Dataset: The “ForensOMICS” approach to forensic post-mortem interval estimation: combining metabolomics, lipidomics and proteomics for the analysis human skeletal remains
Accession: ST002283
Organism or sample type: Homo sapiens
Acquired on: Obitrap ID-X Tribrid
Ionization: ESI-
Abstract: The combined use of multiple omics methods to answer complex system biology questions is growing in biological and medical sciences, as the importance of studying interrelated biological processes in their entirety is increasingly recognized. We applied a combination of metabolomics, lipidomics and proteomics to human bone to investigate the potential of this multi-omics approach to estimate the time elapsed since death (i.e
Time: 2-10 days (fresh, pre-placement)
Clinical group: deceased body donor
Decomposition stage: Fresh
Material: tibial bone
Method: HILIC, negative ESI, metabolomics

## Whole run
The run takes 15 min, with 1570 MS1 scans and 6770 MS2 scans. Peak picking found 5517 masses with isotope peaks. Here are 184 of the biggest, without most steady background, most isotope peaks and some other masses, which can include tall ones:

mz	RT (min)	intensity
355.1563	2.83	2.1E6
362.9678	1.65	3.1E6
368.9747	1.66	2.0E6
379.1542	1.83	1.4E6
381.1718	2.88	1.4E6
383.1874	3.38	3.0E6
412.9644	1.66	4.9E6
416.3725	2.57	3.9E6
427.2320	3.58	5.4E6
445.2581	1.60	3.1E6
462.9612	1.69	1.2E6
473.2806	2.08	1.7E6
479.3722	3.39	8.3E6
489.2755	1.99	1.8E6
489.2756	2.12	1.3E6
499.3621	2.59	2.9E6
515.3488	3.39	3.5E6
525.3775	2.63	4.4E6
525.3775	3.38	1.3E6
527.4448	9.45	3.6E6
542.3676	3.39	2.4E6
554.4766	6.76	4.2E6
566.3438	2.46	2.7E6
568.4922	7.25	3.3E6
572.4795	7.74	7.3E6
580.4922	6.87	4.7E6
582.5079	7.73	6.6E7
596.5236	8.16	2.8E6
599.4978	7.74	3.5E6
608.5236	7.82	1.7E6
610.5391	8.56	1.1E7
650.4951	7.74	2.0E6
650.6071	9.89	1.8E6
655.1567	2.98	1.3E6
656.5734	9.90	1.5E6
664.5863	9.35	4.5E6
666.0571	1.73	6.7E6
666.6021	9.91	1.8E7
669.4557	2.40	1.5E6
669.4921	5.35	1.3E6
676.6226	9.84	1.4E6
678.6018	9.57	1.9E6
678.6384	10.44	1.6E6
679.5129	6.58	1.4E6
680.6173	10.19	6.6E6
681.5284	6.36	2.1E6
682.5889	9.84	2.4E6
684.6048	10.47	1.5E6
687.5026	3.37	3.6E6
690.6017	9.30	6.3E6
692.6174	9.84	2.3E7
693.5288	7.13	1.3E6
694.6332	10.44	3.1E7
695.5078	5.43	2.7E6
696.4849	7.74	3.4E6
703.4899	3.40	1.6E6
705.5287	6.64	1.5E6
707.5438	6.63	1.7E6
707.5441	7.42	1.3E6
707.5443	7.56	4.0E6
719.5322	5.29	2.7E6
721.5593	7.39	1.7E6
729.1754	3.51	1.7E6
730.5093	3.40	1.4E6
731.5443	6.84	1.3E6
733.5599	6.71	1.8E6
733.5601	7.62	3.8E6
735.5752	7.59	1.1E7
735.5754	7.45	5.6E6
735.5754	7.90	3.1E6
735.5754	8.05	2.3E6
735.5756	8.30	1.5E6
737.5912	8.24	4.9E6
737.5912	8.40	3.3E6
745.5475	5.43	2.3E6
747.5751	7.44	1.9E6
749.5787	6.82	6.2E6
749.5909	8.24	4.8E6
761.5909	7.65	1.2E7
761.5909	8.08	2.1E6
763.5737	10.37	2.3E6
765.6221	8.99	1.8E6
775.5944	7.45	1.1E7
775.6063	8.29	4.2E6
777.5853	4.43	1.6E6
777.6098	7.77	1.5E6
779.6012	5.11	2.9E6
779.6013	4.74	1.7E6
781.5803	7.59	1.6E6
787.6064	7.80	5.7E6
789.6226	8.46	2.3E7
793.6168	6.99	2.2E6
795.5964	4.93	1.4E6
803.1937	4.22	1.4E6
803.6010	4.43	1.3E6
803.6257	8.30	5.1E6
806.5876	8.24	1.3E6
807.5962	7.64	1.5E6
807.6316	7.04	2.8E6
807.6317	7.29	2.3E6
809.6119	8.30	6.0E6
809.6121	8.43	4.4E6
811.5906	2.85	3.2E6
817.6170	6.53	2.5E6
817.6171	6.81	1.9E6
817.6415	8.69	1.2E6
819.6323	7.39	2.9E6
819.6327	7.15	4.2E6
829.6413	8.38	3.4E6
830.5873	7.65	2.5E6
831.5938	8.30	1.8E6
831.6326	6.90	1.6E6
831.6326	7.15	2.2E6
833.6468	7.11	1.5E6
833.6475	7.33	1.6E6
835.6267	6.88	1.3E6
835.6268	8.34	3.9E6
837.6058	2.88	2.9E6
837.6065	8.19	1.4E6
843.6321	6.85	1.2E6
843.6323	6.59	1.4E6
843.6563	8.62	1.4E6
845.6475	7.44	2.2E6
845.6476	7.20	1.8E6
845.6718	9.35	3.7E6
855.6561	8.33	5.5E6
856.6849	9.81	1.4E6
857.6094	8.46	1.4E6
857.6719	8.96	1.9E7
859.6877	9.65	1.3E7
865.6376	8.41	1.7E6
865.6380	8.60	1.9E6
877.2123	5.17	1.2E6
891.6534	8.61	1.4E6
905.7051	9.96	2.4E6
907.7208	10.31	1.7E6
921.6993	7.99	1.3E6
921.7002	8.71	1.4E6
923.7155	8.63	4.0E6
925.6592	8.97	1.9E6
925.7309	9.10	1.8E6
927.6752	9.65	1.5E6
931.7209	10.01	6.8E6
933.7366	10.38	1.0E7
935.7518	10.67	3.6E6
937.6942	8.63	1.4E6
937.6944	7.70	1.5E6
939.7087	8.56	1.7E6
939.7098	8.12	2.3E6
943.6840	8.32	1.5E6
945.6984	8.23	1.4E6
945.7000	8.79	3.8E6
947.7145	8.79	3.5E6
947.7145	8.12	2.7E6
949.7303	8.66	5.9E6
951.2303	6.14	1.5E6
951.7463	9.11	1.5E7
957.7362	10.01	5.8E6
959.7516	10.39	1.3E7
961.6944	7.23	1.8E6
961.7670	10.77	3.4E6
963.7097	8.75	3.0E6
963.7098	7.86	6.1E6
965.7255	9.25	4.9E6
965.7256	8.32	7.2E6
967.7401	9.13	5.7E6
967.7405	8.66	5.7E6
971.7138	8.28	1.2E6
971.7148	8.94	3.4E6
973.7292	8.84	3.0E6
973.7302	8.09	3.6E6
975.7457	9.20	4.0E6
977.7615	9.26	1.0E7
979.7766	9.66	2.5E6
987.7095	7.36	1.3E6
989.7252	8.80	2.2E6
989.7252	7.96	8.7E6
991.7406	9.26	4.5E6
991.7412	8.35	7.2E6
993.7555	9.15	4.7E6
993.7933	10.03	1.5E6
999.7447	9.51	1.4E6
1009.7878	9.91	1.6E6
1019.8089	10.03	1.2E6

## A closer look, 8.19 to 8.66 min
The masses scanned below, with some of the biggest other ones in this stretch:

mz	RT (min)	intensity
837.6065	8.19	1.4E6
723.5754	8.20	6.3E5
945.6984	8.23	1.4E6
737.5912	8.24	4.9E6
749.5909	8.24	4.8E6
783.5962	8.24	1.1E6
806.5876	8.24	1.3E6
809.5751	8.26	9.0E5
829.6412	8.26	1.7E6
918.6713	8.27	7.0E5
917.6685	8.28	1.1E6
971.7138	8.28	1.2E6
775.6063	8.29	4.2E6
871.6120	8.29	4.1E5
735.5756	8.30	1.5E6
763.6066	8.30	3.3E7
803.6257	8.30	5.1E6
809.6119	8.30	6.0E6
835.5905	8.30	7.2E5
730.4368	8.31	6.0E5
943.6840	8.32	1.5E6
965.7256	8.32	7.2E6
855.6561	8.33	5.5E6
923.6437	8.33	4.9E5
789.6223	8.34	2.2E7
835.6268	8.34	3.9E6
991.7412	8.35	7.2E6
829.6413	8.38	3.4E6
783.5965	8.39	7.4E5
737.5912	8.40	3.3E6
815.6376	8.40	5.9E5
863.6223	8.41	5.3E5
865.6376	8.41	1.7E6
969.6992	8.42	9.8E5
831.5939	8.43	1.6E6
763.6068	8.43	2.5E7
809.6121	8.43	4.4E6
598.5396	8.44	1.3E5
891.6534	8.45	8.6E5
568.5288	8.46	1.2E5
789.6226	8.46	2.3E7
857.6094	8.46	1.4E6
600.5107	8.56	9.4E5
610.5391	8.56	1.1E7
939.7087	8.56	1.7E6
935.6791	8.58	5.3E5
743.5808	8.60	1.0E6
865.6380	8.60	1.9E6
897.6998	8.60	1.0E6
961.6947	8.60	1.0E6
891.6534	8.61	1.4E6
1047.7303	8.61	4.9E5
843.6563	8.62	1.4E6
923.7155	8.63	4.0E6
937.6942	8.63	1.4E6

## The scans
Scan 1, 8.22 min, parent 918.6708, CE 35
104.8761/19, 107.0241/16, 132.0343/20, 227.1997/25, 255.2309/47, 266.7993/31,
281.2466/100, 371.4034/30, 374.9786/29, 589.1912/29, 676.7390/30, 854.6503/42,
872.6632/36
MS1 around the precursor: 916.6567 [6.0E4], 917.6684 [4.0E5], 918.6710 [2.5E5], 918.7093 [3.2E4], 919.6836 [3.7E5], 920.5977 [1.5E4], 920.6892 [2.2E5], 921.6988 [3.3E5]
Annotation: Neutral losses: CH2O2 to 872.6632, CH2O2 + H2O to 854.6503.

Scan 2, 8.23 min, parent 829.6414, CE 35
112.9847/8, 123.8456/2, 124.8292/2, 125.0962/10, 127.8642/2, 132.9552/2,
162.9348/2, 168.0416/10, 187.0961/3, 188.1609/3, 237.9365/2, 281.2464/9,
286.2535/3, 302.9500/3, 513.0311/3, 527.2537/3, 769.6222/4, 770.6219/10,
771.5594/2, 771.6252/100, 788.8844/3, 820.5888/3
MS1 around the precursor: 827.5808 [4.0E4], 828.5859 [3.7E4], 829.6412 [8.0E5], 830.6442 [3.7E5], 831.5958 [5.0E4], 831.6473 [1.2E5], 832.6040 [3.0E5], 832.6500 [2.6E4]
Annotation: Tentative composition C46H90N2O8P-.
Peaks:
  m/z 125.0962 C8H13O-
  m/z 168.0416 C4H11NO4P-
  m/z 281.2464 C18H33O2-
  m/z 771.6252 C45H88O7P- loss of CH2N2O

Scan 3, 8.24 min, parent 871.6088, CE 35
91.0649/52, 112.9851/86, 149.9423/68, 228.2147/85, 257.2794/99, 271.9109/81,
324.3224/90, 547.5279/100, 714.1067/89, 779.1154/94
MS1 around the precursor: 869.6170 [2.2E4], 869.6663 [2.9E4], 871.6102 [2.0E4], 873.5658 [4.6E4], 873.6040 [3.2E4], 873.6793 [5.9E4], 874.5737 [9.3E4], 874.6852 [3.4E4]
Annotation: Ion formula C45H89N2NaO10P-; adduct and structure open. Another ion of the same compound would help confirm this. Some main peaks are unassigned, so the spectrum may be mixed.

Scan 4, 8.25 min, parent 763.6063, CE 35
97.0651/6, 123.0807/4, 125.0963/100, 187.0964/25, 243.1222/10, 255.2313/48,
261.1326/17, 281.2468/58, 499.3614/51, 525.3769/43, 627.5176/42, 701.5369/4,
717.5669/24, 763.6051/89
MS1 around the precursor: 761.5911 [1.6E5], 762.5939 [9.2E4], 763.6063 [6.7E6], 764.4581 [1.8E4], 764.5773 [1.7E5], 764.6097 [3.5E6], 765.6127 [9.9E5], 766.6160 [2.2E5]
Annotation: Tentative composition C46H83O8-.
Peaks:
  m/z 97.0651 C6H9O-
  m/z 125.0963 C8H13O-
  m/z 187.0964 C9H15O4-
  m/z 243.1222 C12H19O5-
  m/z 255.2313 C16H31O2-
  m/z 261.1326 C12H21O6-
  m/z 281.2468 C18H33O2-
  m/z 499.3614 C28H51O7-
  m/z 525.3769 C30H53O7-
  m/z 627.5176 C37H71O7- loss of C9H12O
  m/z 717.5669 C44H77O7- loss of C2H6O
  m/z 763.6051 precursor

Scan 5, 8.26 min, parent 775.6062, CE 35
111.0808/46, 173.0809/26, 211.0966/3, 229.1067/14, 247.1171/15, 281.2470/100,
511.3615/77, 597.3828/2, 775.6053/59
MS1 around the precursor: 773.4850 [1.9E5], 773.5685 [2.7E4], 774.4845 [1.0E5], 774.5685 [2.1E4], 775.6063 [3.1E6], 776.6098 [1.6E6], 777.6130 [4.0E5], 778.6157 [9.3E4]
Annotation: Tentative composition C47H83O8-.
Peaks:
  m/z 111.0808 C7H11O-
  m/z 173.0809 C8H13O4-
  m/z 229.1067 C11H17O5-
  m/z 247.1171 C11H19O6-
  m/z 281.2470 C18H33O2-
  m/z 511.3615 C29H51O7-
  m/z 775.6053 precursor

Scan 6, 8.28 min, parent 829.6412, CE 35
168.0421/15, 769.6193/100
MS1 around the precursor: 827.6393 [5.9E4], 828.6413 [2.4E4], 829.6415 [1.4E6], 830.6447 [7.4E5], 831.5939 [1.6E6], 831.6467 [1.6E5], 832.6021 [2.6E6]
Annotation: Probably SM 40:2;O2, C45H89N2O6P, as [M+HCOO]-.
Peaks:
  m/z 168.0421 C4H11NO4P-
  m/z 769.6193 C44H86N2O6P- loss of C2H4O2

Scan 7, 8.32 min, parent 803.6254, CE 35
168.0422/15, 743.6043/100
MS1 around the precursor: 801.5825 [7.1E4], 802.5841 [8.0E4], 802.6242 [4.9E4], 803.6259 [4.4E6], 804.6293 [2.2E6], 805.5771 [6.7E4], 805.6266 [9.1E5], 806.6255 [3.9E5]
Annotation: [M+HCOO]- of SM 38:1;O2, C43H87N2O6P.
Peaks:
  m/z 168.0422 C4H11NO4P-
  m/z 743.6043 C42H84N2O6P- loss of C2H4O2

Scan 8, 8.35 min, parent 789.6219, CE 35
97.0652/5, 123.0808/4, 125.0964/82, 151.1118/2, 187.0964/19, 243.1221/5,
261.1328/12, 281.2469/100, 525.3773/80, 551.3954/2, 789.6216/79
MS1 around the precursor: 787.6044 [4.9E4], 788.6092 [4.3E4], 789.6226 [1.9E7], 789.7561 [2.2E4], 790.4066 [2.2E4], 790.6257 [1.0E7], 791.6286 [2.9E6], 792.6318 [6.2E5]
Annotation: Tentative composition C48H85O8-.
Peaks:
  m/z 97.0652 C6H9O-
  m/z 125.0964 C8H13O-
  m/z 187.0964 C9H15O4-
  m/z 243.1221 C12H19O5-
  m/z 261.1328 C12H21O6-
  m/z 281.2469 C18H33O2-
  m/z 525.3773 C30H53O7-
  m/z 789.6216 precursor

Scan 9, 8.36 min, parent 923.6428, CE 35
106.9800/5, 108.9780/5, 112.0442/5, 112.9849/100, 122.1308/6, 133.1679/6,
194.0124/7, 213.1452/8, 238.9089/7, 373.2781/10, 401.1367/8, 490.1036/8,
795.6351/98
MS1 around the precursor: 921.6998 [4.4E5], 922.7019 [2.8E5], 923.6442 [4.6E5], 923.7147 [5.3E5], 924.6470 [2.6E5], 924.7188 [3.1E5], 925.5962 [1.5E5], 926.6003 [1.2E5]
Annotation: Tentative composition C49H93N2NaO10P-. Another ion of the same compound would help confirm this. The spectrum may be mixed.
Peaks:
  m/z 112.9849 C2H2NaO4-
  m/z 213.1452 C10H22NaO3-

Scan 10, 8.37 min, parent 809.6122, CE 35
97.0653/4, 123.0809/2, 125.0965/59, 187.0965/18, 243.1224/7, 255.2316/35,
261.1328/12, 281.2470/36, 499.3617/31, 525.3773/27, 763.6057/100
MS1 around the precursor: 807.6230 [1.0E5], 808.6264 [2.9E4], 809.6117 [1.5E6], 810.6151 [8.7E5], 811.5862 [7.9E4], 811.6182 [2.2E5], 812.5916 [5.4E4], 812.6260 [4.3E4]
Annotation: Comes out with scan 4, and together they fit one molecule, C46H84O8, as [M-H]- there and [M+HCOO]- here. That would make the ion C47H85O10-.
Peaks:
  m/z 125.0965 C8H13O-
  m/z 187.0965 C9H15O4-
  m/z 243.1224 C12H19O5-
  m/z 255.2316 C16H31O2-
  m/z 261.1328 C12H21O6-
  m/z 281.2470 C18H33O2-
  m/z 499.3617 C28H51O7-
  m/z 525.3773 C30H53O7-
  m/z 763.6057 C46H83O8- loss of CH2O2

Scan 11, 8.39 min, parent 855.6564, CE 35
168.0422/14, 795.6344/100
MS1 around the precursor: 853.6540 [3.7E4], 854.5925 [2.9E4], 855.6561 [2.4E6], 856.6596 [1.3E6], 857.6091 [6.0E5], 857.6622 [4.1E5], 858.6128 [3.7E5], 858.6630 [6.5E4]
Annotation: C48H92N2O8P-; most likely C47H91N2O6P as [M+HCOO]-. No structure assigned. Likely class: Sphingolipids.
Peaks:
  m/z 168.0422 C4H11NO4P-
  m/z 795.6344 C46H88N2O6P- loss of C2H4O2

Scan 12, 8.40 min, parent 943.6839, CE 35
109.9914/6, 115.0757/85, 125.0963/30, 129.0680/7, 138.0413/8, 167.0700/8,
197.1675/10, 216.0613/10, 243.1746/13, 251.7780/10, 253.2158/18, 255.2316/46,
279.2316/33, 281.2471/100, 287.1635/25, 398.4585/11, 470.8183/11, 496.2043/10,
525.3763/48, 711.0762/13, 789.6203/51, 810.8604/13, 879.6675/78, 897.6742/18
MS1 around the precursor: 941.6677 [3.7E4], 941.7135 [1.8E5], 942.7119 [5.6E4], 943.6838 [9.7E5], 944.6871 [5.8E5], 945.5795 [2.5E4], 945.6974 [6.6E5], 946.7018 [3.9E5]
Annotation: Neutral losses: CH2O2 to 897.6742, CH2O2 + H2O to 879.6675.

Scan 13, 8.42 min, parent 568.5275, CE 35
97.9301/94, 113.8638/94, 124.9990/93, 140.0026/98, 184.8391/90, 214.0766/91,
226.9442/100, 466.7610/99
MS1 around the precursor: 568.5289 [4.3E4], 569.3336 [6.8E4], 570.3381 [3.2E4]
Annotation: Reads as inorganic or metal-containing ion.

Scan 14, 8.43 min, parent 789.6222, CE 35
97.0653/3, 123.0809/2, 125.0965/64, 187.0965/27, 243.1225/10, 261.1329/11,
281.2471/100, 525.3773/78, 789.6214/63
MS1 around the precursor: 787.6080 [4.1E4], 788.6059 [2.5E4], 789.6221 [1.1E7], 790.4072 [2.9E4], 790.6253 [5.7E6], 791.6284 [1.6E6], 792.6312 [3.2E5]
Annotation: Tentative composition C48H85O8-.
Peaks:
  m/z 125.0965 C8H13O-
  m/z 187.0965 C9H15O4-
  m/z 243.1225 C12H19O5-
  m/z 261.1329 C12H21O6-
  m/z 281.2471 C18H33O2-
  m/z 525.3773 C30H53O7-
  m/z 789.6214 precursor

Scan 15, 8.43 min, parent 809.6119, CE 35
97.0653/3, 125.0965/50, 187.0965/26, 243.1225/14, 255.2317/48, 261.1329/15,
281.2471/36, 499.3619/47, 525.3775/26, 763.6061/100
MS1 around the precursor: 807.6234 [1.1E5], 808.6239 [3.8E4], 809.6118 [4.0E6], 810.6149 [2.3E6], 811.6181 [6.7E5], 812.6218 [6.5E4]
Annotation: Ion formula C47H85O10-; adduct and structure open. Likely class: Glycerolipids.
Peaks:
  m/z 125.0965 C8H13O-
  m/z 187.0965 C9H15O4-
  m/z 243.1225 C12H19O5-
  m/z 255.2317 C16H31O2-
  m/z 261.1329 C12H21O6-
  m/z 281.2471 C18H33O2-
  m/z 499.3619 C28H51O7-
  m/z 525.3775 C30H53O7-
  m/z 763.6061 C46H83O8- loss of CH2O2

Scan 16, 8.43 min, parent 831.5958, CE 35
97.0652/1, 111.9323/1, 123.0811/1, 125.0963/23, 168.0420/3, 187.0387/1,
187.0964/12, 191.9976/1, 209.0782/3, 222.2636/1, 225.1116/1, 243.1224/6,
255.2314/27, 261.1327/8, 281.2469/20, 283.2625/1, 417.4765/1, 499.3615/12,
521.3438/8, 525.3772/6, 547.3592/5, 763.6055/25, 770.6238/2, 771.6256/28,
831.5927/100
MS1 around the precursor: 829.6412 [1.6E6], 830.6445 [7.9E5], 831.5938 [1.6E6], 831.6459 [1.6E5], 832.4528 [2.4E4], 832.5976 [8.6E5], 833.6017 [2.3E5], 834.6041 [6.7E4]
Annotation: Elutes with scan 15, and together they fit one molecule, C46H84O8, as [M+HCOO]- there and [M-H+HCOONa]- here. So this ion is probably C47H84NaO10-.
Peaks:
  m/z 125.0963 C8H13O-
  m/z 187.0964 C9H15O4-
  m/z 209.0782 C9H14NaO4-
  m/z 255.2314 C16H31O2-
  m/z 831.5927 precursor

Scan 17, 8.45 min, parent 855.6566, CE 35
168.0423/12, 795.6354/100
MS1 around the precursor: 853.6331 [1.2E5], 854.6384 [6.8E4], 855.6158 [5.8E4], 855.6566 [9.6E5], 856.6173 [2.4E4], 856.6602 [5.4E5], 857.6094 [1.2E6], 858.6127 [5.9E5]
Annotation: C48H92N2O8P-; most likely C47H91N2O6P as [M+HCOO]-. No structure assigned. Likely class: Sphingolipids.
Peaks:
  m/z 168.0423 C4H11NO4P-
  m/z 795.6354 C46H88N2O6P- loss of C2H4O2

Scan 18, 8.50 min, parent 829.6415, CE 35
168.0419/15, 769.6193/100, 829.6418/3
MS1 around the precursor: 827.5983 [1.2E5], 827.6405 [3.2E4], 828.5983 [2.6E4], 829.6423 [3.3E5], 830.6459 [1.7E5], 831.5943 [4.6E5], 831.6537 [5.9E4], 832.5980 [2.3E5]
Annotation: Fragments are those of a sphingomyelin. Mass fits SM 40:2;O2, C45H89N2O6P, as [M+HCOO]-. Sum composition; the individual chains are not resolved.
Peaks:
  m/z 168.0419 C4H11NO4P-
  m/z 769.6193 C44H86N2O6P- loss of C2H4O2
  m/z 829.6418 precursor

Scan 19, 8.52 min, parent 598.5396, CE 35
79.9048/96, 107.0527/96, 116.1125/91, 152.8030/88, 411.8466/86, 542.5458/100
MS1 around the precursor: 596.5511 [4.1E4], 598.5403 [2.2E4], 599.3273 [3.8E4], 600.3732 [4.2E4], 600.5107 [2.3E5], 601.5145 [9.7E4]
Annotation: Reads as inorganic or metal-containing ion.

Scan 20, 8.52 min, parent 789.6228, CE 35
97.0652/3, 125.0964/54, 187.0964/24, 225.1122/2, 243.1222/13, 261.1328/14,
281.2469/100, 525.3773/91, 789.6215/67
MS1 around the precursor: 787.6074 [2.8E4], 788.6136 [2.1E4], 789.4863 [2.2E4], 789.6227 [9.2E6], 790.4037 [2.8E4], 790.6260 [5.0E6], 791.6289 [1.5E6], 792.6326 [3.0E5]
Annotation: Tentative composition C48H85O8-.
Peaks:
  m/z 125.0964 C8H13O-
  m/z 187.0964 C9H15O4-
  m/z 243.1222 C12H19O5-
  m/z 261.1328 C12H21O6-
  m/z 281.2469 C18H33O2-
  m/z 525.3773 C30H53O7-
  m/z 789.6215 precursor

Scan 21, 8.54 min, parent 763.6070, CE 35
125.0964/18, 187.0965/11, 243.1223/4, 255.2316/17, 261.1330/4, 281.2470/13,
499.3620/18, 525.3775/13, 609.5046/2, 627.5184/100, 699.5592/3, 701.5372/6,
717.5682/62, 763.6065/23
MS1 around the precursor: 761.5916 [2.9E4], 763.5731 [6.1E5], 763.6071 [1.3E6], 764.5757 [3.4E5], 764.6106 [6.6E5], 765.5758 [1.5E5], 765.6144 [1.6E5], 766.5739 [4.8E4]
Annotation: Comes out with scan 15, and together they fit one molecule, C46H84O8, as [M+HCOO]- there and [M-H]- here. The ion is then C46H83O8-.
Peaks:
  m/z 125.0964 C8H13O-
  m/z 187.0965 C9H15O4-
  m/z 243.1223 C12H19O5-
  m/z 255.2316 C16H31O2-
  m/z 261.1330 C12H21O6-
  m/z 281.2470 C18H33O2-
  m/z 499.3620 C28H51O7-
  m/z 525.3775 C30H53O7-
  m/z 627.5184 C37H71O7- loss of C9H12O
  m/z 701.5372 C43H73O7-
  m/z 717.5682 C44H77O7- loss of C2H6O
  m/z 763.6065 precursor

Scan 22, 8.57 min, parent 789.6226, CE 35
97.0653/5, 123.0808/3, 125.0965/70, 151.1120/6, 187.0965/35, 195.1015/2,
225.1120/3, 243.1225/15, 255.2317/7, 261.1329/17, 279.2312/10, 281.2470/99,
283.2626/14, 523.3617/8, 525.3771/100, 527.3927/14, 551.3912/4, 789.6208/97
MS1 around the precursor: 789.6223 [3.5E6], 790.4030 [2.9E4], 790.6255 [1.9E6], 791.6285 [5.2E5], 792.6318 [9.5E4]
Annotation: Tentative composition C48H85O8-.
Peaks:
  m/z 97.0653 C6H9O-
  m/z 125.0965 C8H13O-
  m/z 151.1120 C10H15O-
  m/z 187.0965 C9H15O4-
  m/z 243.1225 C12H19O5-
  m/z 255.2317 C16H31O2-
  m/z 261.1329 C12H21O6-
  m/z 279.2312 C18H31O2-
  m/z 281.2470 C18H33O2-
  m/z 283.2626 C18H35O2-
  m/z 523.3617 C30H51O7-
  m/z 525.3771 C30H53O7-
  m/z 527.3927 C30H55O7-
  m/z 789.6208 precursor

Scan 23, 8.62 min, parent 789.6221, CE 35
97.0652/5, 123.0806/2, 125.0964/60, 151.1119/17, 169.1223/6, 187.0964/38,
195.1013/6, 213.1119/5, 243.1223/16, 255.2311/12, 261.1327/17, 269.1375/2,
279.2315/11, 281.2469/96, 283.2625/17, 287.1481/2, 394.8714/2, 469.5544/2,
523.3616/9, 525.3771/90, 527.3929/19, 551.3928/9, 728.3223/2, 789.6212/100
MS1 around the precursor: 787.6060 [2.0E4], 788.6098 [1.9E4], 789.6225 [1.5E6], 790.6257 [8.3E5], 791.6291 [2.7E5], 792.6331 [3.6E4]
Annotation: Tentative composition C48H85O8-.
Peaks:
  m/z 97.0652 C6H9O-
  m/z 125.0964 C8H13O-
  m/z 151.1119 C10H15O-
  m/z 169.1223 C10H17O2-
  m/z 187.0964 C9H15O4-
  m/z 195.1013 C11H15O3-
  m/z 213.1119 C11H17O4-
  m/z 243.1223 C12H19O5-
  m/z 255.2311 C16H31O2-
  m/z 261.1327 C12H21O6-
  m/z 279.2315 C18H31O2-
  m/z 281.2469 C18H33O2-
  m/z 283.2625 C18H35O2-
  m/z 523.3616 C30H51O7-
  m/z 525.3771 C30H53O7-
  m/z 527.3929 C30H55O7-
  m/z 551.3928 C32H55O7-
  m/z 789.6212 precursor

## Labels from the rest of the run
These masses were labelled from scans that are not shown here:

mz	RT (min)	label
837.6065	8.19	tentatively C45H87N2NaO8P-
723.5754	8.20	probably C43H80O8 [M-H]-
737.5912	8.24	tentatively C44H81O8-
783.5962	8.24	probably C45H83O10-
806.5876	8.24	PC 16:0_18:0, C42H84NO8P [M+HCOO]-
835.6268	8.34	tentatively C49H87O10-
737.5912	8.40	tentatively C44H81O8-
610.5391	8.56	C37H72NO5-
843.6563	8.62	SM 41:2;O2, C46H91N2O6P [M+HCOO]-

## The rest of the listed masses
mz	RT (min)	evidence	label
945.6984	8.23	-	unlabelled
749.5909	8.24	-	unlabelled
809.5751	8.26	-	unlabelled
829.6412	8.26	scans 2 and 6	likely SM 40:2;O2, C45H89N2O6P [M+HCOO]-
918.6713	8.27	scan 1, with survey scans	probably an isotope peak of 917.6685
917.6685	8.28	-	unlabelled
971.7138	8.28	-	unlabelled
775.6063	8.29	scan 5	tentatively C47H83O8-
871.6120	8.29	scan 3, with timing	probably [M+HCOO+HCOONa]- of the molecule that gives 803.6257 (SM 38:1;O2)
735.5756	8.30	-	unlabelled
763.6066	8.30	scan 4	tentatively C46H83O8-
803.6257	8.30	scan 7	SM 38:1;O2, C43H87N2O6P [M+HCOO]-
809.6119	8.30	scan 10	C47H85O10-
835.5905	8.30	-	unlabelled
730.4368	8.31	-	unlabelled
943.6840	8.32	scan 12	unlabelled
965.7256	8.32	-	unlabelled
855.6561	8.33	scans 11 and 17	probably C47H91N2O6P [M+HCOO]-
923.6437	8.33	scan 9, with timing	probably [M+HCOO+HCOONa]- of the molecule that gives 855.6561 (C47H91N2O6P)
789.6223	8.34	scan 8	tentatively C48H85O8-
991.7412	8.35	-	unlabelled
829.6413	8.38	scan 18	SM 40:2;O2, C45H89N2O6P [M+HCOO]-
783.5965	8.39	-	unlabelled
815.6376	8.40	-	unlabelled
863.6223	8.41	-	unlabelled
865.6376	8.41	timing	probably [M-H+CH3COONa]- of the molecule that gives 829.6413 (SM 40:2;O2)
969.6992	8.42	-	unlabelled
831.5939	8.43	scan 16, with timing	probably [M-H+HCOONa]- of the molecule that gives 763.6068 (tentatively C46H84O8)
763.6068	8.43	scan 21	tentatively C46H83O8-, which with 809.6121 and 831.5939 fits [M-H]- of C46H84O8
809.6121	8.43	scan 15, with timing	probably [M+HCOO]- of the molecule that gives 763.6068 (tentatively C46H84O8)
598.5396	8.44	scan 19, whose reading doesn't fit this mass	unlabelled
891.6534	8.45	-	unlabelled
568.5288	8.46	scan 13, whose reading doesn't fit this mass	unlabelled
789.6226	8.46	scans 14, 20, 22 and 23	tentatively C48H85O8-
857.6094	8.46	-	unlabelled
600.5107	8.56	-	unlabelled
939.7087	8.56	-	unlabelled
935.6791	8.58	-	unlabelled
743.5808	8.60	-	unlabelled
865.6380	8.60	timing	probably [M-H+HCOONa]- of the molecule that gives 843.6563 (SM 41:2;O2)
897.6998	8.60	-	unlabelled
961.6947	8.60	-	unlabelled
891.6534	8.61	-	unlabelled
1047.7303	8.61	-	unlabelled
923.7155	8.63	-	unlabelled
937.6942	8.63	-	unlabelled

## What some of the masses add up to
- At 8.30 min, 2 masses probably come from one molecule, SM 38:1;O2 (C43H87N2O6P): 803.6257 [M+HCOO]- and 871.6120 [M+HCOO+HCOONa]-.
- At 8.33 min, 2 masses probably come from one molecule, C47H91N2O6P: 855.6561 [M+HCOO]- and 923.6437 [M+HCOO+HCOONa]-.
- At 8.38 min, 2 masses probably come from one molecule, SM 40:2;O2 (C45H89N2O6P): 829.6413 [M+HCOO]- and 865.6376 [M-H+CH3COONa]-.
- At 8.43 min, 3 masses probably come from one molecule, C46H84O8: 763.6068 [M-H]-, 809.6121 [M+HCOO]- and 831.5939 [M-H+HCOONa]-.
- At 8.62 min, 2 masses probably come from one molecule, SM 41:2;O2 (C46H91N2O6P): 843.6563 [M+HCOO]- and 865.6380 [M-H+HCOONa]-.